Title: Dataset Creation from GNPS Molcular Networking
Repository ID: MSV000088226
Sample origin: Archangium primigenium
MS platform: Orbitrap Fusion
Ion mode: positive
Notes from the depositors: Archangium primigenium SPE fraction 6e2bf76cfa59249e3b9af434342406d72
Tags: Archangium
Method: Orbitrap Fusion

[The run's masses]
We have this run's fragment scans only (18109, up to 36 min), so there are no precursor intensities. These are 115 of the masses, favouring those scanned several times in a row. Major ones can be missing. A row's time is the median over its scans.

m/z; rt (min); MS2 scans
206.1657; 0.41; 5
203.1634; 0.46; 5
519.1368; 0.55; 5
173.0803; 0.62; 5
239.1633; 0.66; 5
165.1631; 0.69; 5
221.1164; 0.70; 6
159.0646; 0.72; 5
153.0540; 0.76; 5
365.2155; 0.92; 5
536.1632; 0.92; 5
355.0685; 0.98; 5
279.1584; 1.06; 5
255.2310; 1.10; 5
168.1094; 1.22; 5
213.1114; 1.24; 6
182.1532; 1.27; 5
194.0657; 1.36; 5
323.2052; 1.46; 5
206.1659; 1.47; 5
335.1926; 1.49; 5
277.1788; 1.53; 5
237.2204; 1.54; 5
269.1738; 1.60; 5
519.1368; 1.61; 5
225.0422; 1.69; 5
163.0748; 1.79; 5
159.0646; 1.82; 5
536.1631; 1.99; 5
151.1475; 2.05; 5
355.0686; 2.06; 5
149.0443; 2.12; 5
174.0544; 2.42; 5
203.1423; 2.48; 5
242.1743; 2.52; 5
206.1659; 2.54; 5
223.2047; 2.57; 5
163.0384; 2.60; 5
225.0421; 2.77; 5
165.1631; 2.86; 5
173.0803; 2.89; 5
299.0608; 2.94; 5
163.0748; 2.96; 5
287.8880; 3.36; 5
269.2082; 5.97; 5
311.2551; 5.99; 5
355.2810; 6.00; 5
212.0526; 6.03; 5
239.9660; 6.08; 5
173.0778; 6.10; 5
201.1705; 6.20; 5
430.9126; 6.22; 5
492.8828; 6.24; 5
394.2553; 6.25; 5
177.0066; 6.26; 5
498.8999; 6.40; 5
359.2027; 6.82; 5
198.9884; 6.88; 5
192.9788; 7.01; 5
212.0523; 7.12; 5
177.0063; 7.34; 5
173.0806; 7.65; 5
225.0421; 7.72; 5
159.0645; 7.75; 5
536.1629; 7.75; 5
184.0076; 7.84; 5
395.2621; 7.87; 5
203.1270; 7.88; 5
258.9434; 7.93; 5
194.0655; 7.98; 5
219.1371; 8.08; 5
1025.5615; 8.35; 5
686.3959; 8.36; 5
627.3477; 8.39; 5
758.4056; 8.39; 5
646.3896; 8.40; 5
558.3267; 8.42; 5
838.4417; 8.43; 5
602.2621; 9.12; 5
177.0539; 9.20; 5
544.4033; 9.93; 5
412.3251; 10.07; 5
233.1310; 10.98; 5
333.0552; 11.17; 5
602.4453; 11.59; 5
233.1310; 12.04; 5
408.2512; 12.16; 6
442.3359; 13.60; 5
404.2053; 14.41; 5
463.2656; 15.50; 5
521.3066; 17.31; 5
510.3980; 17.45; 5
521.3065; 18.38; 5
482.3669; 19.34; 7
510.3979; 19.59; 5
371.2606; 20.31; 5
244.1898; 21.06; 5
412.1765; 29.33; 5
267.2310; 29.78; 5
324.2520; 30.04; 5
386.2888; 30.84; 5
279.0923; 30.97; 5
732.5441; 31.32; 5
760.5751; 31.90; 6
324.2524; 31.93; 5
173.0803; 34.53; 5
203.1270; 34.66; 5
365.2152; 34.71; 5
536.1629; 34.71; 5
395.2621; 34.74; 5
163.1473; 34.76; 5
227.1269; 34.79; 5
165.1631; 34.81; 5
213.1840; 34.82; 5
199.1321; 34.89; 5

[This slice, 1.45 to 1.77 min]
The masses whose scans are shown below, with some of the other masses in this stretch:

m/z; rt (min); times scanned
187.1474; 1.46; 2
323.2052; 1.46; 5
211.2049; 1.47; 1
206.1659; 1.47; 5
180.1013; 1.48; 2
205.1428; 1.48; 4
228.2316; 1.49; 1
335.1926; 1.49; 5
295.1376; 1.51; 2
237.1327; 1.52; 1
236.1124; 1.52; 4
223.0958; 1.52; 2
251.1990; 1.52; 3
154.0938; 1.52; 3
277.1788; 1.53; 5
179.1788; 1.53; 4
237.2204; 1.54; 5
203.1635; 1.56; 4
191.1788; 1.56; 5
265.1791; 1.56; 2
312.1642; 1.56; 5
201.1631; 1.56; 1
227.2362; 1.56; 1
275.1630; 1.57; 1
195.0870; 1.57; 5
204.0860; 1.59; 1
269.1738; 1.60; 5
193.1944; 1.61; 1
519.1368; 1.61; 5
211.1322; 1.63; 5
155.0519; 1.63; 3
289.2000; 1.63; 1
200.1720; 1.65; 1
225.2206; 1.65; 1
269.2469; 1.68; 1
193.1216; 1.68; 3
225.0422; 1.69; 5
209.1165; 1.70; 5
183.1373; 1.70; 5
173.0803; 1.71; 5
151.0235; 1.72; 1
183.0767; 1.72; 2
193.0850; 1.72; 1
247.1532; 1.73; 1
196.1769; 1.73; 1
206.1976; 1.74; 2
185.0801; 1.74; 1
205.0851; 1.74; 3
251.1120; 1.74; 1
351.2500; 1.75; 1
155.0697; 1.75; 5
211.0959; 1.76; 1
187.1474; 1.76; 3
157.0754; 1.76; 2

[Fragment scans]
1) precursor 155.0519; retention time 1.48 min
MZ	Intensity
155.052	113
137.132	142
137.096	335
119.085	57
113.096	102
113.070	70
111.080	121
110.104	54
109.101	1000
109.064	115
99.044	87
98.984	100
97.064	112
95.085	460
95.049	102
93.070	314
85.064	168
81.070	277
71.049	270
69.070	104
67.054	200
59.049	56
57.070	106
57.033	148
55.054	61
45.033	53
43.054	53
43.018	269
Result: Ion formula probably C8H11OS+. (p = 0.80).
Peaks:
- 43.018 = C2H3O+ (C6H8S lost)
- 43.054 = C3H7+ (C5H4OS lost)
- 45.033 = C2H5O+ (C6H6S lost)
- 55.054 = C4H7+ (C4H4OS lost)
- 57.033 = C3H5O+ (C5H6S lost)
- 57.070 = C4H9+ (C4H2OS lost)
- 59.049 = C3H7O+ (C5H4S lost)
- 67.054 = C5H7+ (C3H4OS lost)
- 69.070 = C5H9+ (C3H2OS lost)
- 71.049 = C4H7O+ (C4H4S lost)
- 81.070 = C6H9+ (C2H2OS lost)
- 85.064 = C5H9O+ (C3H2S lost)
- 93.070 = C7H9+ (CH2OS lost)
- 95.049 = C6H7O+ (C2H4S lost)
- 95.085 = C7H11+ (COS lost)
- 97.064 = C6H9O+ (C2H2S lost)
- 109.064 = C7H9O+ (CH2S lost)
- 111.080 = C7H11O+ (CS lost)
- 155.052 = C8H11OS+ (precursor)

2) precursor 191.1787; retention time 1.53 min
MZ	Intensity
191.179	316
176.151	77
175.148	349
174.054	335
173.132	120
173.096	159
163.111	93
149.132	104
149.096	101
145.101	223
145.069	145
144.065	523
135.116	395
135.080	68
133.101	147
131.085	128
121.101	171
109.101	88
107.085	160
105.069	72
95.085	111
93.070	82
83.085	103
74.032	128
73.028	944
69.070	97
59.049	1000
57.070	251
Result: The ion is C14H23+. Another ion of the same compound would help confirm this.

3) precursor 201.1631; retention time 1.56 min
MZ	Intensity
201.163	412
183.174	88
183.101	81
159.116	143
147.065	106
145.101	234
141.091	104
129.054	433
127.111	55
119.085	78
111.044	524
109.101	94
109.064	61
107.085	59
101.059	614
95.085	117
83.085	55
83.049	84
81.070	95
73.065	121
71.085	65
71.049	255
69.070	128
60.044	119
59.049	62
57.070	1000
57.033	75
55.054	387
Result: The ion is C15H21+.

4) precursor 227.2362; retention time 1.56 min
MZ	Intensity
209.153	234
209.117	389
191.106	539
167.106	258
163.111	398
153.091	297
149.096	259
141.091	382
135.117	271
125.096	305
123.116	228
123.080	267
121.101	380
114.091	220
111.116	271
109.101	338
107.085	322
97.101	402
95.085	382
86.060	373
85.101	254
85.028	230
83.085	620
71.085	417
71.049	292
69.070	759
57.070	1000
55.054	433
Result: Ion C15H31O+, likely [M+H]+ of C15H30O; structure open.

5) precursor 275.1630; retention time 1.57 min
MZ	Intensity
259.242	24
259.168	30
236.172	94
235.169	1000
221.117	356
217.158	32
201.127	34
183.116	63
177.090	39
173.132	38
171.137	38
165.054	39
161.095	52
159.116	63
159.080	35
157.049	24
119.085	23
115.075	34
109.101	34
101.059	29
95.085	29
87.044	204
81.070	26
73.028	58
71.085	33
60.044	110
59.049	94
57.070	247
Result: Ion formula probably C17H23O3+. (p = 0.52).
Peaks:
- 57.070 = C4H9+
- 59.049 = C3H7O+
- 73.028 = C3H5O2+
- 87.044 = C4H7O2+ (C13H16O lost)
- 159.116 = C12H15+ (C5H8O3 lost)
- 161.095 = C11H13O+ (C6H10O2 lost)
- 183.116 = C14H15+ (C3H8O3 lost)
- 221.117 = C13H17O3+ (C4H6 lost)

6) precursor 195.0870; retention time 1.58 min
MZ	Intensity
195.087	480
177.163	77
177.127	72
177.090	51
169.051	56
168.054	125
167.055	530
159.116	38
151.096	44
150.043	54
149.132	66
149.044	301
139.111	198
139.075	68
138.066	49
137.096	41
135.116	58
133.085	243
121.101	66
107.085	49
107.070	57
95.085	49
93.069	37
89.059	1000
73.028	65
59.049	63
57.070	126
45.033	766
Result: Ion C8H11N4O2+, likely [M+H]+ of C8H10N4O2; structure open. (p = 0.78).
Peaks:
- 45.033 = C2H5O+ (C6H6N4O lost)
- 57.070 = C4H9+ (C4H2N4O2 lost)
- 59.049 = C3H7O+ (C5H4N4O lost)
- 73.028 = C3H5O2+ (C5H6N4 lost)
- 138.066 = C6H8N3O+ (C2H3NO lost)
- 149.044 = C6H5N4O+ (C2H6O lost)
- 167.055 = C6H7N4O2+ (C2H4 lost)
- 195.087 = C8H11N4O2+ (precursor)

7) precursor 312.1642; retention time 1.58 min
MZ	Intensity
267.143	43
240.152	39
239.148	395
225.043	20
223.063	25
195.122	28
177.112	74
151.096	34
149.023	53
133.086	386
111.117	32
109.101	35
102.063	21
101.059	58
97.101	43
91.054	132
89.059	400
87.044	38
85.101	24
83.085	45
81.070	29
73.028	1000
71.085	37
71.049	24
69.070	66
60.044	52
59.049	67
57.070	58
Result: Ion C12H26NO8+, likely [M+NH4]+ of C12H22O8; structure open. (p = 0.75).
Peaks:
- 57.070 = C4H9+
- 59.049 = C3H7O+
- 69.070 = C5H9+
- 73.028 = C3H5O2+
- 83.085 = C6H11+
- 89.059 = C4H9O2+
- 91.054 = C7H7+
- 97.101 = C7H13+
- 101.059 = C5H9O2+
- 149.023 = C8H5O3+
- 177.112 = C8H17O4+ (C4H9NO4 lost)
- 239.148 = C10H23O6+ (C2H3NO2 lost)
- 267.143 = C11H23O7+ (CH3NO lost)
Chance of each structure for C12H22O8 [M+NH4]+:
- O=COCCOCCOCCOCCOCCOC=O (in silico) 0.14
- O=C(O)CCOCCOCCOCCOCCC(=O)O 0.07
- not listed 0.79

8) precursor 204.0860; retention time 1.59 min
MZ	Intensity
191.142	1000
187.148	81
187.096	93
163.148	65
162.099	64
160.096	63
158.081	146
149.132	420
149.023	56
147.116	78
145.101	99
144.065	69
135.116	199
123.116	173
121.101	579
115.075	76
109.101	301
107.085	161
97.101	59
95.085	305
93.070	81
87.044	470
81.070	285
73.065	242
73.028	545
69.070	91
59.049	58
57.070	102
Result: Ion C8H14NO5+, likely [M+H]+ of C8H13NO5; structure open.

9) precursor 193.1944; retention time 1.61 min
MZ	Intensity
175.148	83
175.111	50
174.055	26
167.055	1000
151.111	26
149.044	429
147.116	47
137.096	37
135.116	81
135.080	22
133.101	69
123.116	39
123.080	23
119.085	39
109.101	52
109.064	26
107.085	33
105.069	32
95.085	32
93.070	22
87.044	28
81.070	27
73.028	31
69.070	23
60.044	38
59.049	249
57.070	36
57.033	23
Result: The ion is C14H25+. Another ion of the same compound would help confirm this. Much of the strong signal is not assigned to this ion.

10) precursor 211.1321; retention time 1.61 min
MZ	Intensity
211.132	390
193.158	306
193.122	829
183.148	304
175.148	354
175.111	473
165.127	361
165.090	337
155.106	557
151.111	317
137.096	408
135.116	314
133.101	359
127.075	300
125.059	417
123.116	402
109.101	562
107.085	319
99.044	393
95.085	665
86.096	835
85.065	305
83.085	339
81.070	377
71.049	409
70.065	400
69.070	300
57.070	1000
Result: Mass differences fit H2O to 193.122, 2 H2O to 175.111, CH2O2 to 165.127, C2H6O to 165.090. Small ions: 165.127 C11H17O+, 165.090 C10H13O2+, 155.106 C9H15O2+, 151.111 C10H15O+, 137.096 C9H13O+, 135.116 C10H15+, 127.075 C7H11O2+, 125.059 C7H9O2+, 123.116 C9H15+, 109.101 C8H13+, 107.085 C8H11+, 99.044 C5H7O2+, 95.085 C7H11+, 86.096 C5H12N+, 85.065 C5H9O+, 83.085 C6H11+, 81.070 C6H9+, 71.049 C4H7O+, 69.070 C5H9+, 57.070 C4H9+. Commonly read as 86.096 (leucine or isoleucine immonium), though other structures fit.

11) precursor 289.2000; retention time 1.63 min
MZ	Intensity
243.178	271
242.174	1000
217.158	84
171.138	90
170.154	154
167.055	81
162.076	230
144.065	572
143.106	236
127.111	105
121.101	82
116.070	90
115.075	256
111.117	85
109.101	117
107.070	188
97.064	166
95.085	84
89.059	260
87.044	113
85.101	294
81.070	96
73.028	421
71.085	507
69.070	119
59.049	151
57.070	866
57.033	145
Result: Small ions: 171.138 C10H19O2+, 170.154 C10H20NO+, 143.106 C8H15O2+, 127.111 C8H15O+, 121.101 C9H13+, 115.075 C6H11O2+, 111.117 C8H15+, 109.101 C8H13+, 107.070 C4H11O3+, 97.064 C6H9O+, 95.085 C7H11+, 89.059 C4H9O2+, 87.044 C4H7O2+, 85.101 C6H13+, 81.070 C6H9+, 73.028 C3H5O2+, 71.085 C5H11+, 69.070 C5H9+, 59.049 C3H7O+, 57.070 C4H9+, 57.033 C3H5O+. Commonly read as 89.059 (polyethylene glycol unit), though other structures fit.

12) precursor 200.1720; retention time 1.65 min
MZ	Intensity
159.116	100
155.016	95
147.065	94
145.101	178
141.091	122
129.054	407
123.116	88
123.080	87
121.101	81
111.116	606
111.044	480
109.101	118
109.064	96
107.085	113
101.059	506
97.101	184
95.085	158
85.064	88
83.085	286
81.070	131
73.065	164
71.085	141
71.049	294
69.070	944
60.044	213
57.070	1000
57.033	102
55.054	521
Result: Unknown.

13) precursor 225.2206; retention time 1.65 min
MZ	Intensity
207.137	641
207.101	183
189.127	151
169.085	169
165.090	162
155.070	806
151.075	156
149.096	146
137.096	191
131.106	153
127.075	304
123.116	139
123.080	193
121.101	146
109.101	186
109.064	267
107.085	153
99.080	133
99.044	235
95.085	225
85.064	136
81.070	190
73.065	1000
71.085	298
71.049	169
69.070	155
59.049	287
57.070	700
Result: Ion C15H29O+, likely [M+H]+ of C15H28O; structure open. (p = 0.85).
Peaks:
- 57.070 = C4H9+ (C11H20O lost)
- 59.049 = C3H7O+ (C12H22 lost)
- 69.070 = C5H9+ (C10H20O lost)
- 71.049 = C4H7O+ (C11H22 lost)
- 71.085 = C5H11+ (C10H18O lost)
- 73.065 = C4H9O+ (C11H20 lost)
- 81.070 = C6H9+ (C9H20O lost)
- 85.064 = C5H9O+ (C10H20 lost)
- 95.085 = C7H11+ (C8H18O lost)
- 99.080 = C6H11O+ (C9H18 lost)
- 107.085 = C8H11+
- 109.101 = C8H13+ (C7H16O lost)
- 121.101 = C9H13+
- 123.116 = C9H15+ (C6H14O lost)

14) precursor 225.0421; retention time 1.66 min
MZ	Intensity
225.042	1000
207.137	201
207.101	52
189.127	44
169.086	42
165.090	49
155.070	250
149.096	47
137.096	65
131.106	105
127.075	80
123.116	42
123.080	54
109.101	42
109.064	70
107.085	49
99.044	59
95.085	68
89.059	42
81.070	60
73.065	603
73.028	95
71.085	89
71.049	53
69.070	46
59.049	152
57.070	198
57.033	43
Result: Small ions: 127.075 C7H11O2+, 109.064 C7H9O+, 99.044 C5H7O2+, 89.059 C4H9O2+, 81.070 C6H9+, 73.065 C4H9O+, 73.028 C3H5O2+, 71.085 C5H11+, 71.049 C4H7O+, 69.070 C5H9+, 59.049 C3H7O+, 57.070 C4H9+, 57.033 C3H5O+.

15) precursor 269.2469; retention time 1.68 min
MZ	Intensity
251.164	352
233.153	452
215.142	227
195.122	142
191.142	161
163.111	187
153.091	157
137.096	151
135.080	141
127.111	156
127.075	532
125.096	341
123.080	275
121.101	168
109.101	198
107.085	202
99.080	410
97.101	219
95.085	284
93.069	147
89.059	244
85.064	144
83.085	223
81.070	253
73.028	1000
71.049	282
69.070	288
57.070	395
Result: Ion C17H33O2+, likely [M+H]+ of C17H32O2; structure open. (p = 0.87).
Peaks:
- 57.070 = C4H9+
- 69.070 = C5H9+
- 71.049 = C4H7O+ (C13H26O lost)
- 73.028 = C3H5O2+ (C14H28 lost)
- 81.070 = C6H9+ (C11H24O2 lost)
- 83.085 = C6H11+ (C11H22O2 lost)
- 85.064 = C5H9O+ (C12H24O lost)
- 93.069 = C7H9+
- 95.085 = C7H11+ (C10H22O2 lost)
- 97.101 = C7H13+ (C10H20O2 lost)
- 99.080 = C6H11O+ (C11H22O lost)
- 107.085 = C8H11+
- 109.101 = C8H13+ (C9H20O2 lost)
- 121.101 = C9H13+
- 123.080 = C8H11O+
- 125.096 = C8H13O+ (C9H20O lost)
- 127.075 = C7H11O2+ (C10H22 lost)
- 127.111 = C8H15O+ (C9H18O lost)
- 137.096 = C9H13O+

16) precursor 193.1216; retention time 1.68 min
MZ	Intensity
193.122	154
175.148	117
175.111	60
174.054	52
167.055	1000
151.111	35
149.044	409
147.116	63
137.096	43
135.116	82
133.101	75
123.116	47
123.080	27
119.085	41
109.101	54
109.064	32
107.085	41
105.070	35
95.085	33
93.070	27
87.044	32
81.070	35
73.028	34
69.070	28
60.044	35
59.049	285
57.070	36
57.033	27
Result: Ion C12H17O2+, likely [M+H]+ of C12H16O2; structure open. Much of the strong signal is not assigned to this ion.

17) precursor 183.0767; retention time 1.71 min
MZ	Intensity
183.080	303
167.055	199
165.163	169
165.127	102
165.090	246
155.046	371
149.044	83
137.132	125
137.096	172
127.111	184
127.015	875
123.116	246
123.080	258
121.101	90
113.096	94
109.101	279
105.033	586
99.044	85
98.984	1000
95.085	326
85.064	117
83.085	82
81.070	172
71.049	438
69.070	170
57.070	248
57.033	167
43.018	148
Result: Ion formula probably C6H16O4P+. (p = 0.88).
Peaks:
- 43.018 = C2H3O+
- 57.033 = C3H5O+
- 57.070 = C4H9+ (C2H7O4P lost)
- 69.070 = C5H9+
- 71.049 = C4H7O+
- 81.070 = C6H9+
- 83.085 = C6H11+
- 85.064 = C5H9O+
- 98.984 = H4O4P+ (C6H12 lost)
- 127.015 = C2H8O4P+ (C4H8 lost)
- 155.046 = C4H12O4P+ (C2H4 lost)
- 183.080 = C6H16O4P+ (precursor)

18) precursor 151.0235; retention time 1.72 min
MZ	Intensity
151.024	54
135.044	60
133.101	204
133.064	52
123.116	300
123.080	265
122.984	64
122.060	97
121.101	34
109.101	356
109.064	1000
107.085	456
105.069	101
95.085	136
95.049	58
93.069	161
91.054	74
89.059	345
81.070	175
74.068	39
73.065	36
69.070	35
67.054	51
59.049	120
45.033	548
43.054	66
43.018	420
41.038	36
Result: Small ions: 45.033 C2H5O+, 43.018 C2H3O+.

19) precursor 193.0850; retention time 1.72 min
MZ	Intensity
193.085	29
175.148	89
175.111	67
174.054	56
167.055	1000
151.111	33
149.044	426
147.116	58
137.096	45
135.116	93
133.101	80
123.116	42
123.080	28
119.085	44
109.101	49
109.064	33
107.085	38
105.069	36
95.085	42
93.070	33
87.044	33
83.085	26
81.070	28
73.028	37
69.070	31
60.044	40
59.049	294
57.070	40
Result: Ion C11H13O3+, likely [M+H]+ of C11H12O3; structure open. Much of the strong signal is not assigned to this ion.

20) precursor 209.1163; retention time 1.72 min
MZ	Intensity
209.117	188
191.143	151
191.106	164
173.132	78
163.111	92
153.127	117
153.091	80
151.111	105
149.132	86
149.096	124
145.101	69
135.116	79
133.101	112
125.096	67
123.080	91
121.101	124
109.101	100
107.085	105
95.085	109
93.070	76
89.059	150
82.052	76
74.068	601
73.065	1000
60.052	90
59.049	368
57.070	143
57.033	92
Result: Ion C12H17O3+, likely [M+H]+ of C12H16O3; structure open. (p = 0.86).
Peaks:
- 57.033 = C3H5O+ (C9H12O2 lost)
- 57.070 = C4H9+ (C8H8O3 lost)
- 59.049 = C3H7O+ (C9H10O2 lost)
- 73.065 = C4H9O+ (C8H8O2 lost)
- 93.070 = C7H9+ (C5H8O3 lost)
- 95.085 = C7H11+ (C5H6O3 lost)
- 107.085 = C8H11+ (C4H6O3 lost)
- 109.101 = C8H13+ (C4H4O3 lost)
- 121.101 = C9H13+ (C3H4O3 lost)
- 123.080 = C8H11O+ (C4H6O2 lost)
- 125.096 = C8H13O+ (C4H4O2 lost)
- 135.116 = C10H15+ (C2H2O3 lost)
- 145.101 = C11H13+ (CH2O2 + H2O lost)
- 149.096 = C10H13O+ (C2H4O2 lost)
- 151.111 = C10H15O+ (C2H2O2 lost)
- 153.091 = C9H13O2+ (C3H4O lost)
- 153.127 = C10H17O+ (C2O2 lost)
- 163.111 = C11H15O+ (CH2O2 lost)
- 191.106 = C12H15O2+ (H2O lost)
- 209.117 = C12H17O3+ (precursor)

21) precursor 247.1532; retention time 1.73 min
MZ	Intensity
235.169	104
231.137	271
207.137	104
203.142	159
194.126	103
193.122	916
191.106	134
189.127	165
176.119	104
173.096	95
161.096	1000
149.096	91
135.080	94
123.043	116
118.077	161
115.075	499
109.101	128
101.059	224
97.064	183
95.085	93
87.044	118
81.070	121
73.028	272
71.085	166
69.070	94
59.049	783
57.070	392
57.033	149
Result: Ion C12H23O5+, likely [M+H]+ of C12H22O5; structure open. (p = 0.85).
Peaks:
- 57.033 = C3H5O+ (C9H18O4 lost)
- 57.070 = C4H9+ (C8H14O5 lost)
- 59.049 = C3H7O+ (C9H16O4 lost)
- 69.070 = C5H9+ (C7H14O5 lost)
- 71.085 = C5H11+ (C7H12O5 lost)
- 73.028 = C3H5O2+ (C9H18O3 lost)
- 81.070 = C6H9+ (C6H14O5 lost)
- 87.044 = C4H7O2+ (C8H16O3 lost)
- 95.085 = C7H11+ (C5H12O5 lost)
- 97.064 = C6H9O+ (C6H14O4 lost)
- 101.059 = C5H9O2+ (C7H14O3 lost)
- 109.101 = C8H13+ (C4H10O5 lost)
- 115.075 = C6H11O2+ (C6H12O3 lost)
- 118.077 = C9H10+•
- 123.043 = C7H7O2+
- 135.080 = C9H11O+
- 149.096 = C10H13O+
- 161.096 = C11H13O+
- 176.119 = C12H16O+•
- 193.122 = C12H17O2+ (3 H2O lost)

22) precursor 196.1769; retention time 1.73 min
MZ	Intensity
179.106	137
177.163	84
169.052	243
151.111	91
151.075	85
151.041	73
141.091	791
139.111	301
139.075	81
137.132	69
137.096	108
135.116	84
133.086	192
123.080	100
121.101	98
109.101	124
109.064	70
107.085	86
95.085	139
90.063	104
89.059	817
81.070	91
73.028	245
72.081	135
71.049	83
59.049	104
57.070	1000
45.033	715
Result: Small ions: 72.081 C4H10N+, 57.070 C4H9+.

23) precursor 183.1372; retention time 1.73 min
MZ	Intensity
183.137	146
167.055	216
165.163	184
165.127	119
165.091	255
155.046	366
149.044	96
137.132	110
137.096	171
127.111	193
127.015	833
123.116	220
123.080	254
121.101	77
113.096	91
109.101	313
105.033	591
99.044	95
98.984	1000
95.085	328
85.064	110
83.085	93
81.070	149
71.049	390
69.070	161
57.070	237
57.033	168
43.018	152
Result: Ion C11H19O2+, likely [M+H]+ of C11H18O2; structure open.

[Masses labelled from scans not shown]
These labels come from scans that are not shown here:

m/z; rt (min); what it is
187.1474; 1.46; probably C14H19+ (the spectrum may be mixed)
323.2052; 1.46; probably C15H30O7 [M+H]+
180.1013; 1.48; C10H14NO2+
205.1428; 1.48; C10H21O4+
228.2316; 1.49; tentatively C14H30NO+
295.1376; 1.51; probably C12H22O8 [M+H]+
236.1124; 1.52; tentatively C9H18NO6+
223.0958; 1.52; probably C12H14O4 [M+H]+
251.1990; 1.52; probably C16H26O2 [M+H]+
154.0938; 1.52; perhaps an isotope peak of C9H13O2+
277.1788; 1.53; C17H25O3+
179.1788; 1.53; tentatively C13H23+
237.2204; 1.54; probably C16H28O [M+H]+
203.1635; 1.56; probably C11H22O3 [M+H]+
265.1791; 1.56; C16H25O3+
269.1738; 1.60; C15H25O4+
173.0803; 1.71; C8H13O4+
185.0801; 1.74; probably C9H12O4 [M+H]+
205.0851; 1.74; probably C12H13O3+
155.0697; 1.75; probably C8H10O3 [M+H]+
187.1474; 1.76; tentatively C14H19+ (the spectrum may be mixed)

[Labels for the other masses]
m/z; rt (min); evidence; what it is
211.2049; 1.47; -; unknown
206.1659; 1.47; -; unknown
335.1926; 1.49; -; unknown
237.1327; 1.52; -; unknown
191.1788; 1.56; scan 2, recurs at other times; probably C14H23+ (perhaps background, or a peak's tail)
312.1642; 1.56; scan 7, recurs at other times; probably C12H22O8 [M+NH4]+ (perhaps background, or a peak's tail)
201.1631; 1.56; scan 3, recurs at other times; probably C15H21+ (perhaps background, or a peak's tail)
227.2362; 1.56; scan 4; probably C15H30O [M+H]+
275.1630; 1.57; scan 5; tentatively C17H23O3+
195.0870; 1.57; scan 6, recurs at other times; probably C8H10N4O2 [M+H]+ (perhaps background, or a peak's tail)
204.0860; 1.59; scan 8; probably C8H13NO5 [M+H]+
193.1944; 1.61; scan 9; probably C14H25+ (the spectrum may be mixed)
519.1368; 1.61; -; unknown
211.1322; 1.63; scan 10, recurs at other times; unknown (perhaps background, or a peak's tail)
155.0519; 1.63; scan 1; tentatively C8H11OS+
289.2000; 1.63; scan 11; unknown
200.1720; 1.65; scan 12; unknown
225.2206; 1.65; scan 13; probably C15H28O [M+H]+
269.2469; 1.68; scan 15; probably C17H32O2 [M+H]+
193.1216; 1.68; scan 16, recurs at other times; probably C12H16O2 [M+H]+ (the spectrum may be mixed) (perhaps background, or a peak's tail)
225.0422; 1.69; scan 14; unknown
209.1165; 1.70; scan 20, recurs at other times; probably C12H16O3 [M+H]+ (perhaps background, or a peak's tail)
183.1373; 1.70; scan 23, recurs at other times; probably C11H18O2 [M+H]+ (perhaps background, or a peak's tail)
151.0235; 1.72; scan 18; unknown
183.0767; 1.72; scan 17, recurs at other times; tentatively C6H16O4P+ (perhaps background, or a peak's tail)
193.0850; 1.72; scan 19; probably C11H12O3 [M+H]+ (the spectrum may be mixed)
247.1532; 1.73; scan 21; probably C12H22O5 [M+H]+
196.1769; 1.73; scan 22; unknown
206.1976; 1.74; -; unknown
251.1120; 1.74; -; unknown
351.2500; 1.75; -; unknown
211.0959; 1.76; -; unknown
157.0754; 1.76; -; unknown